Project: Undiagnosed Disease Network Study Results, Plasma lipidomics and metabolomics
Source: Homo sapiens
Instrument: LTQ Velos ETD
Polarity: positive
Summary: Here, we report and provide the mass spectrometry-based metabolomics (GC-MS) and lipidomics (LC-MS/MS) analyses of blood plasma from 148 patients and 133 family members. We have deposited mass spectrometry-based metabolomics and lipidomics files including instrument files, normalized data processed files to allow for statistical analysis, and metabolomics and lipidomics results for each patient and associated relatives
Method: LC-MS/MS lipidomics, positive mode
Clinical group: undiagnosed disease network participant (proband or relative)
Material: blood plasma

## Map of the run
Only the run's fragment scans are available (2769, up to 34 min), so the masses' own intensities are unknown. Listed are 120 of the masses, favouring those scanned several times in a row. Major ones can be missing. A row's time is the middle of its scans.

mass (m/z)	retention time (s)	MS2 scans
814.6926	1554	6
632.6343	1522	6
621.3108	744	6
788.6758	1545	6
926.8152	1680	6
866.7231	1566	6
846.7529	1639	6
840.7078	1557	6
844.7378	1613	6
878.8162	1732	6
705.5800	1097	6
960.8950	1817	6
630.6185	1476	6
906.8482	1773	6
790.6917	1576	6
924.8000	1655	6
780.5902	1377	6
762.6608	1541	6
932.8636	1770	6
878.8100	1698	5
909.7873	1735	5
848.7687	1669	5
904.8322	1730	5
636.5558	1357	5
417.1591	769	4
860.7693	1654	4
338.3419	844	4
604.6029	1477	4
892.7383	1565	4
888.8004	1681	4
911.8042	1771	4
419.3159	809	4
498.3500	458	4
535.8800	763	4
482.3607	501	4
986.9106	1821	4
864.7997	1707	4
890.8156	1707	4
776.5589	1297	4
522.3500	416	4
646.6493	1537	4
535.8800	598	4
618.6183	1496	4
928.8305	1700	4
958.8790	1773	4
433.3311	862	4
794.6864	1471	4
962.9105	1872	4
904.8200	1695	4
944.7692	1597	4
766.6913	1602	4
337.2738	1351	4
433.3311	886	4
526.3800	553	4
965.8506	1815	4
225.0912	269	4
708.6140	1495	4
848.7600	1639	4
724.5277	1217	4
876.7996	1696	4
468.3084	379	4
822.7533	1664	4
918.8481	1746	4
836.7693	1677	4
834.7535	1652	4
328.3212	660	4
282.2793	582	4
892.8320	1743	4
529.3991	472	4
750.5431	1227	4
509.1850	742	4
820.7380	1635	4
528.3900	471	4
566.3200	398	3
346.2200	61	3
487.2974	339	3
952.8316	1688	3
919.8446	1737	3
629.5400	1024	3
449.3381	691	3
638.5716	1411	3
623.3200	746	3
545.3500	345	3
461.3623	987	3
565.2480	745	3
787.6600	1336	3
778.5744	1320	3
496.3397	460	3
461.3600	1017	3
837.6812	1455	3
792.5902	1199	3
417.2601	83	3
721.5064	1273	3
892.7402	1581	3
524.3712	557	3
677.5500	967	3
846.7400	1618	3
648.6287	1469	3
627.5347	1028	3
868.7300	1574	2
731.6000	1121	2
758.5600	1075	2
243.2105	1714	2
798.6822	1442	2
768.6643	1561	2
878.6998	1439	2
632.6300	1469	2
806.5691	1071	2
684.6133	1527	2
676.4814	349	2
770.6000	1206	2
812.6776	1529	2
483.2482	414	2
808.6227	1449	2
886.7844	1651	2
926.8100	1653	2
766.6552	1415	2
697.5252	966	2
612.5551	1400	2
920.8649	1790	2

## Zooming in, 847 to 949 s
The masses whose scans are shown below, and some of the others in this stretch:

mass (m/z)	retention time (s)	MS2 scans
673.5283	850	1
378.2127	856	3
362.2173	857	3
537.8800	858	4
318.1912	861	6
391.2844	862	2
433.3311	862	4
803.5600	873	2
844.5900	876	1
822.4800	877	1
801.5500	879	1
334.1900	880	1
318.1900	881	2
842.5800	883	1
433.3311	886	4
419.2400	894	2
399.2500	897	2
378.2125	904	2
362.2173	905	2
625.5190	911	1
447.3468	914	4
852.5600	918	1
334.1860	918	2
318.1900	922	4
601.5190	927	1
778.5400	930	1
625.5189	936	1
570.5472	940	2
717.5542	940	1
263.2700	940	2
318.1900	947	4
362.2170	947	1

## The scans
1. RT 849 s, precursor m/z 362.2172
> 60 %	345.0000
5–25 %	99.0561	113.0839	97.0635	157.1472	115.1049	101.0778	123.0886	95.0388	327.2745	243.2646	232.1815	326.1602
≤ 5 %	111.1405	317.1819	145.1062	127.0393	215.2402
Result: The ion is C17H32NO7+. This scan alone may not settle the call.

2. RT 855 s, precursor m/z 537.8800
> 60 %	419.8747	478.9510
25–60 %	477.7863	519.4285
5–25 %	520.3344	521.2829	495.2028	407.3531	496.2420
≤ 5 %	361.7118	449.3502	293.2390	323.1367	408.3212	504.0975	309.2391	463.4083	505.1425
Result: Reads as inorganic or metal-containing ion. This scan alone may not settle the call.

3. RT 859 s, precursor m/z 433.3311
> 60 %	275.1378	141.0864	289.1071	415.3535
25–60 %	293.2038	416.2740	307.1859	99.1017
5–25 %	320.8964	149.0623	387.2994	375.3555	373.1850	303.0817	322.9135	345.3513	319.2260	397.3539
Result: Ion formula probably C27H45O4+. This scan alone may not settle the call. Much of the strong signal is not assigned to this ion.

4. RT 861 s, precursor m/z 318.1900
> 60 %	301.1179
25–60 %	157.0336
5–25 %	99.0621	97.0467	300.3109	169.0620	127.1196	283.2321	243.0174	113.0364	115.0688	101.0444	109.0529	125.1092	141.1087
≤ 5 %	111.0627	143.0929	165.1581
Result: The ion is C15H28NO6+. This scan alone may not settle the call. Much of the strong signal is not assigned to this ion.

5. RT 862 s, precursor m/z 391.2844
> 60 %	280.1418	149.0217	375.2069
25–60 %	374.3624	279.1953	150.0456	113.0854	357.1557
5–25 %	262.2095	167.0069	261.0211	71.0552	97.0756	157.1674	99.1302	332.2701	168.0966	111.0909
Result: Ion formula probably C24H39O4+. Much of the strong signal is not assigned to this ion.

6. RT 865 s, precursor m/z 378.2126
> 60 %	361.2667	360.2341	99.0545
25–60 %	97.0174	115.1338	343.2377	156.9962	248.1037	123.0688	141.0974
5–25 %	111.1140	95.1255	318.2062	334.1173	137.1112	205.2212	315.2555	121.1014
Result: Fragments with one fitting formula: 121.1014 C9H13+.

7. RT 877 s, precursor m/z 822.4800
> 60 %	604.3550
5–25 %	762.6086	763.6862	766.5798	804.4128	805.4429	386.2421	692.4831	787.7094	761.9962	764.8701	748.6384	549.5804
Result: Tentatively Irganox 3114, CC(C)(C)c1cc(Cn2c(=O)n(Cc3cc(C(C)(C)C)c(O)c(C(C)(C)C)c3)c(=O)n(Cc3cc(C(C)(C)C)c(O)c(C(C)(C)C)c3)c2=O)cc(C(C)(C)C)c1O or a related isomer (C48H69N3O6, [M+K]+). This ion alone may not settle the call.

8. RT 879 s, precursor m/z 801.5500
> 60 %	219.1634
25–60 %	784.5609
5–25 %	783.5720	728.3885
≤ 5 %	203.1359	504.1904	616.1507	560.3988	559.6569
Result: Appears at about the same time as scan 7, and the two masses fit one molecule, C48H69N3O6, as [M+K]+ there and [M+NH4]+ here. That would make the ion C48H73N4O6+.

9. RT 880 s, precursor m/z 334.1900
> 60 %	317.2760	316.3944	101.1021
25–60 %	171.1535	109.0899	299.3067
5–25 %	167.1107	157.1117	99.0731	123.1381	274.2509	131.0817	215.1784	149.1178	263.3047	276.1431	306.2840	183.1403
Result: Fragments with one fitting formula: 149.1178 C7H17O3+, 131.0817 C5H11N2O2+.

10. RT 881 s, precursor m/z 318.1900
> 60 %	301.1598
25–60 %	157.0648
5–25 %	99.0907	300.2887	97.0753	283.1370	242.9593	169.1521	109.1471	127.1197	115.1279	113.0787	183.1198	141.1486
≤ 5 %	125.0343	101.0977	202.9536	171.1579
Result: The ion is C15H28NO6+. This scan alone may not settle the call.

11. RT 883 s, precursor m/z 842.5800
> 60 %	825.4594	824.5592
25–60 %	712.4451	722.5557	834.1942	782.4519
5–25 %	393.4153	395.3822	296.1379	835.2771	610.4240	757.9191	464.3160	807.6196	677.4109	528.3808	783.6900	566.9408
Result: Ion formula probably C50H76N5O6+. This ion alone may not settle the call.

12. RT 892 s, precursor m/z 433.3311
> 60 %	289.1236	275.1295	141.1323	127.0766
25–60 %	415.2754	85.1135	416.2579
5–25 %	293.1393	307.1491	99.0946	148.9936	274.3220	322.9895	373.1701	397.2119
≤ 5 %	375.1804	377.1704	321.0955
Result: Ion formula probably C27H45O4+. This scan alone may not settle the call. Much of the strong signal is not assigned to this ion.

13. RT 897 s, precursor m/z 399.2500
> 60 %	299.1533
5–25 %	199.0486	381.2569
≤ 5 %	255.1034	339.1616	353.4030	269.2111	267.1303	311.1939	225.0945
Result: The ion is C18H40O7P+. This scan alone may not settle the call. Much of the strong signal is not assigned to this ion.

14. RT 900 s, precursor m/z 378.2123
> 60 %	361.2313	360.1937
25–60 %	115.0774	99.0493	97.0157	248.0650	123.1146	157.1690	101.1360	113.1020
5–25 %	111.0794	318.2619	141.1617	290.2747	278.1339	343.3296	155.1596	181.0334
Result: No annotation.

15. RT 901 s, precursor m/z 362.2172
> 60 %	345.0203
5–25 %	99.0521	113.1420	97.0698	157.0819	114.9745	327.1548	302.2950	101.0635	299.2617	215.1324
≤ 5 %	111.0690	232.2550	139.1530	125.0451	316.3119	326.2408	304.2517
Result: The ion is C17H32NO7+. This scan alone may not settle the call.

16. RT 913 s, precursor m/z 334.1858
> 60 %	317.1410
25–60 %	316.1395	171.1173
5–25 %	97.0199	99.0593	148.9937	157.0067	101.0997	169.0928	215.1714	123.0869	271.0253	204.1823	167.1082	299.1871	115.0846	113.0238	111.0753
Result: Fragments with one fitting formula: 171.1173 C13H15+, 113.0238 C5H5O3+.

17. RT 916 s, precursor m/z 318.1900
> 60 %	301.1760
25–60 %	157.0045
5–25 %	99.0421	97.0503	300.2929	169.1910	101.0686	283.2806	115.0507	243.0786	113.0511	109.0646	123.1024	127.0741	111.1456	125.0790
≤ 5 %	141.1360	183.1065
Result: The ion is C15H28NO6+. This scan alone may not settle the call. Much of the strong signal is not assigned to this ion.

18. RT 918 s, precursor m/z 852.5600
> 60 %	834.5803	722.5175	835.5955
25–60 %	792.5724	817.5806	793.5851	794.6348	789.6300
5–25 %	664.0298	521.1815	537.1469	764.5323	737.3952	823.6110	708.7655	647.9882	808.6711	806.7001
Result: Ion formula probably C43H83NO13P+. This ion alone may not settle the call.

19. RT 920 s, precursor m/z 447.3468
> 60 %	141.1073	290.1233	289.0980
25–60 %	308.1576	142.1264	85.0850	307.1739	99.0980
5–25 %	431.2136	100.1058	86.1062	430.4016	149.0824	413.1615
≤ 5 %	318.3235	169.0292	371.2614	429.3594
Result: Ion formula probably C28H47O4+. This scan alone may not settle the call. Much of the strong signal is not assigned to this ion.

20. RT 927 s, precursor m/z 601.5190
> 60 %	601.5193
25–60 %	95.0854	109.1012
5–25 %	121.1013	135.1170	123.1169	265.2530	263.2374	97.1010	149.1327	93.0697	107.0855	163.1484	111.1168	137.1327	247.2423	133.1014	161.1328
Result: Assigned product ions: 121.1013 C9H13+, 109.1012 C8H13+, 95.0854 C7H11+. Likely formula C39H70O5 ([M+H-H2O]+, ion C39H69O4+).

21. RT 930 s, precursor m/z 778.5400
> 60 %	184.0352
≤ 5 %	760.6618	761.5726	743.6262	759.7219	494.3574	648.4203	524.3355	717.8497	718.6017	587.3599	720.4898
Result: Ion formula probably C44H77NO8P+. This scan alone may not settle the call.

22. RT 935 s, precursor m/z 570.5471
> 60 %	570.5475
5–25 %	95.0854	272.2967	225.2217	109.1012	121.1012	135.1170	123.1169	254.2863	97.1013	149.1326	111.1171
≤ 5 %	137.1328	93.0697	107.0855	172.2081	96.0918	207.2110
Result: Fragments with one fitting formula: 135.1170 C10H15+, 123.1169 C9H15+, 121.1012 C9H13+, 109.1012 C8H13+, 95.0854 C7H11+.

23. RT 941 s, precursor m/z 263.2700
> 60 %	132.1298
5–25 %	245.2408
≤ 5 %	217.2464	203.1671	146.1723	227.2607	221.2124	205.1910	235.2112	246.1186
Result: Ion formula probably C14H35N2O2+. This scan alone may not settle the call. Much of the strong signal is not assigned to this ion.

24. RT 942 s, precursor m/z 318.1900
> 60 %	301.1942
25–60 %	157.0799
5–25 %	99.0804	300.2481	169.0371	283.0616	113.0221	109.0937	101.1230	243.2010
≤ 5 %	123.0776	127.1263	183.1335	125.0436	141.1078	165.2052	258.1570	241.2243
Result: The ion is C15H28NO6+. This scan alone may not settle the call. Much of the strong signal is not assigned to this ion.

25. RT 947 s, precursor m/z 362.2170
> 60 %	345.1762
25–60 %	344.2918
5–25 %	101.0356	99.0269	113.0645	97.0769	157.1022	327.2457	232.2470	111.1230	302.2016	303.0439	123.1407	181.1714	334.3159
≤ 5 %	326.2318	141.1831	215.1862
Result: The ion is C17H32NO7+. This scan alone may not settle the call.

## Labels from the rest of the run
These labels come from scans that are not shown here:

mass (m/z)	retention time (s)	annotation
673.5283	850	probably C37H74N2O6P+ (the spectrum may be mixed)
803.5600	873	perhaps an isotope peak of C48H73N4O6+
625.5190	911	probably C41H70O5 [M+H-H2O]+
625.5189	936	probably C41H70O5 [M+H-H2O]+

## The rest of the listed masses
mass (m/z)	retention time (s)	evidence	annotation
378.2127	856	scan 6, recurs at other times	unassigned (perhaps background, or a peak's tail)
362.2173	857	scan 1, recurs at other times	probably C17H32NO7+ (perhaps background, or a peak's tail)
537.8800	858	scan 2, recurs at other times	probably an inorganic or metal-containing ion (perhaps background, or a peak's tail)
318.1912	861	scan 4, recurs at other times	probably C15H28NO6+ (the spectrum may be mixed) (perhaps background, or a peak's tail)
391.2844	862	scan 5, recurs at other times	tentatively C24H39O4+ (the spectrum may be mixed) (perhaps background, or a peak's tail)
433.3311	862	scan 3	tentatively C27H45O4+ (the spectrum may be mixed)
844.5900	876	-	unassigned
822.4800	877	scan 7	tentatively Irganox 3114 or an isomer, C48H69N3O6 [M+K]+, usually a lab contaminant
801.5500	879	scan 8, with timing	probably [M+NH4]+ of the molecule that gives 822.4800 (tentatively Irganox 3114 or an isomer), usually a lab contaminant
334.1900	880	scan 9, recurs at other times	unassigned (perhaps background, or a peak's tail)
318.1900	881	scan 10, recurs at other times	probably C15H28NO6+ (perhaps background, or a peak's tail)
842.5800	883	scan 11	tentatively C50H76N5O6+
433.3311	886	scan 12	tentatively C27H45O4+ (the spectrum may be mixed)
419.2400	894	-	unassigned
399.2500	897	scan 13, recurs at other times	probably C18H40O7P+ (the spectrum may be mixed) (perhaps background, or a peak's tail)
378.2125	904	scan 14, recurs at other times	unassigned (perhaps background, or a peak's tail)
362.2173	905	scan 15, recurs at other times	probably C17H32NO7+ (perhaps background, or a peak's tail)
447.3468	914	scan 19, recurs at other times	tentatively C28H47O4+ (the spectrum may be mixed) (perhaps background, or a peak's tail)
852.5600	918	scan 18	tentatively C43H83NO13P+
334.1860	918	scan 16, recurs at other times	unassigned (perhaps background, or a peak's tail)
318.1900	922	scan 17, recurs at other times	probably C15H28NO6+ (the spectrum may be mixed) (perhaps background, or a peak's tail)
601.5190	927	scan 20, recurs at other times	probably C39H70O5 [M+H-H2O]+ (perhaps background, or a peak's tail)
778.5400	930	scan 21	tentatively C44H77NO8P+
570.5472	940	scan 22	unassigned
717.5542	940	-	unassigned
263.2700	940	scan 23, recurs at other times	tentatively C14H35N2O2+ (the spectrum may be mixed) (perhaps background, or a peak's tail)
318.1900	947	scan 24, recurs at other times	probably C15H28NO6+ (the spectrum may be mixed) (perhaps background, or a peak's tail)
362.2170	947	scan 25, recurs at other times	probably C17H32NO7+ (perhaps background, or a peak's tail)

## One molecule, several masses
- At 877 s, 2 masses probably come from one molecule, tentatively Irganox 3114 or an isomer (C48H69N3O6), usually a lab contaminant: 822.4800 [M+K]+ and 801.5500 [M+NH4]+.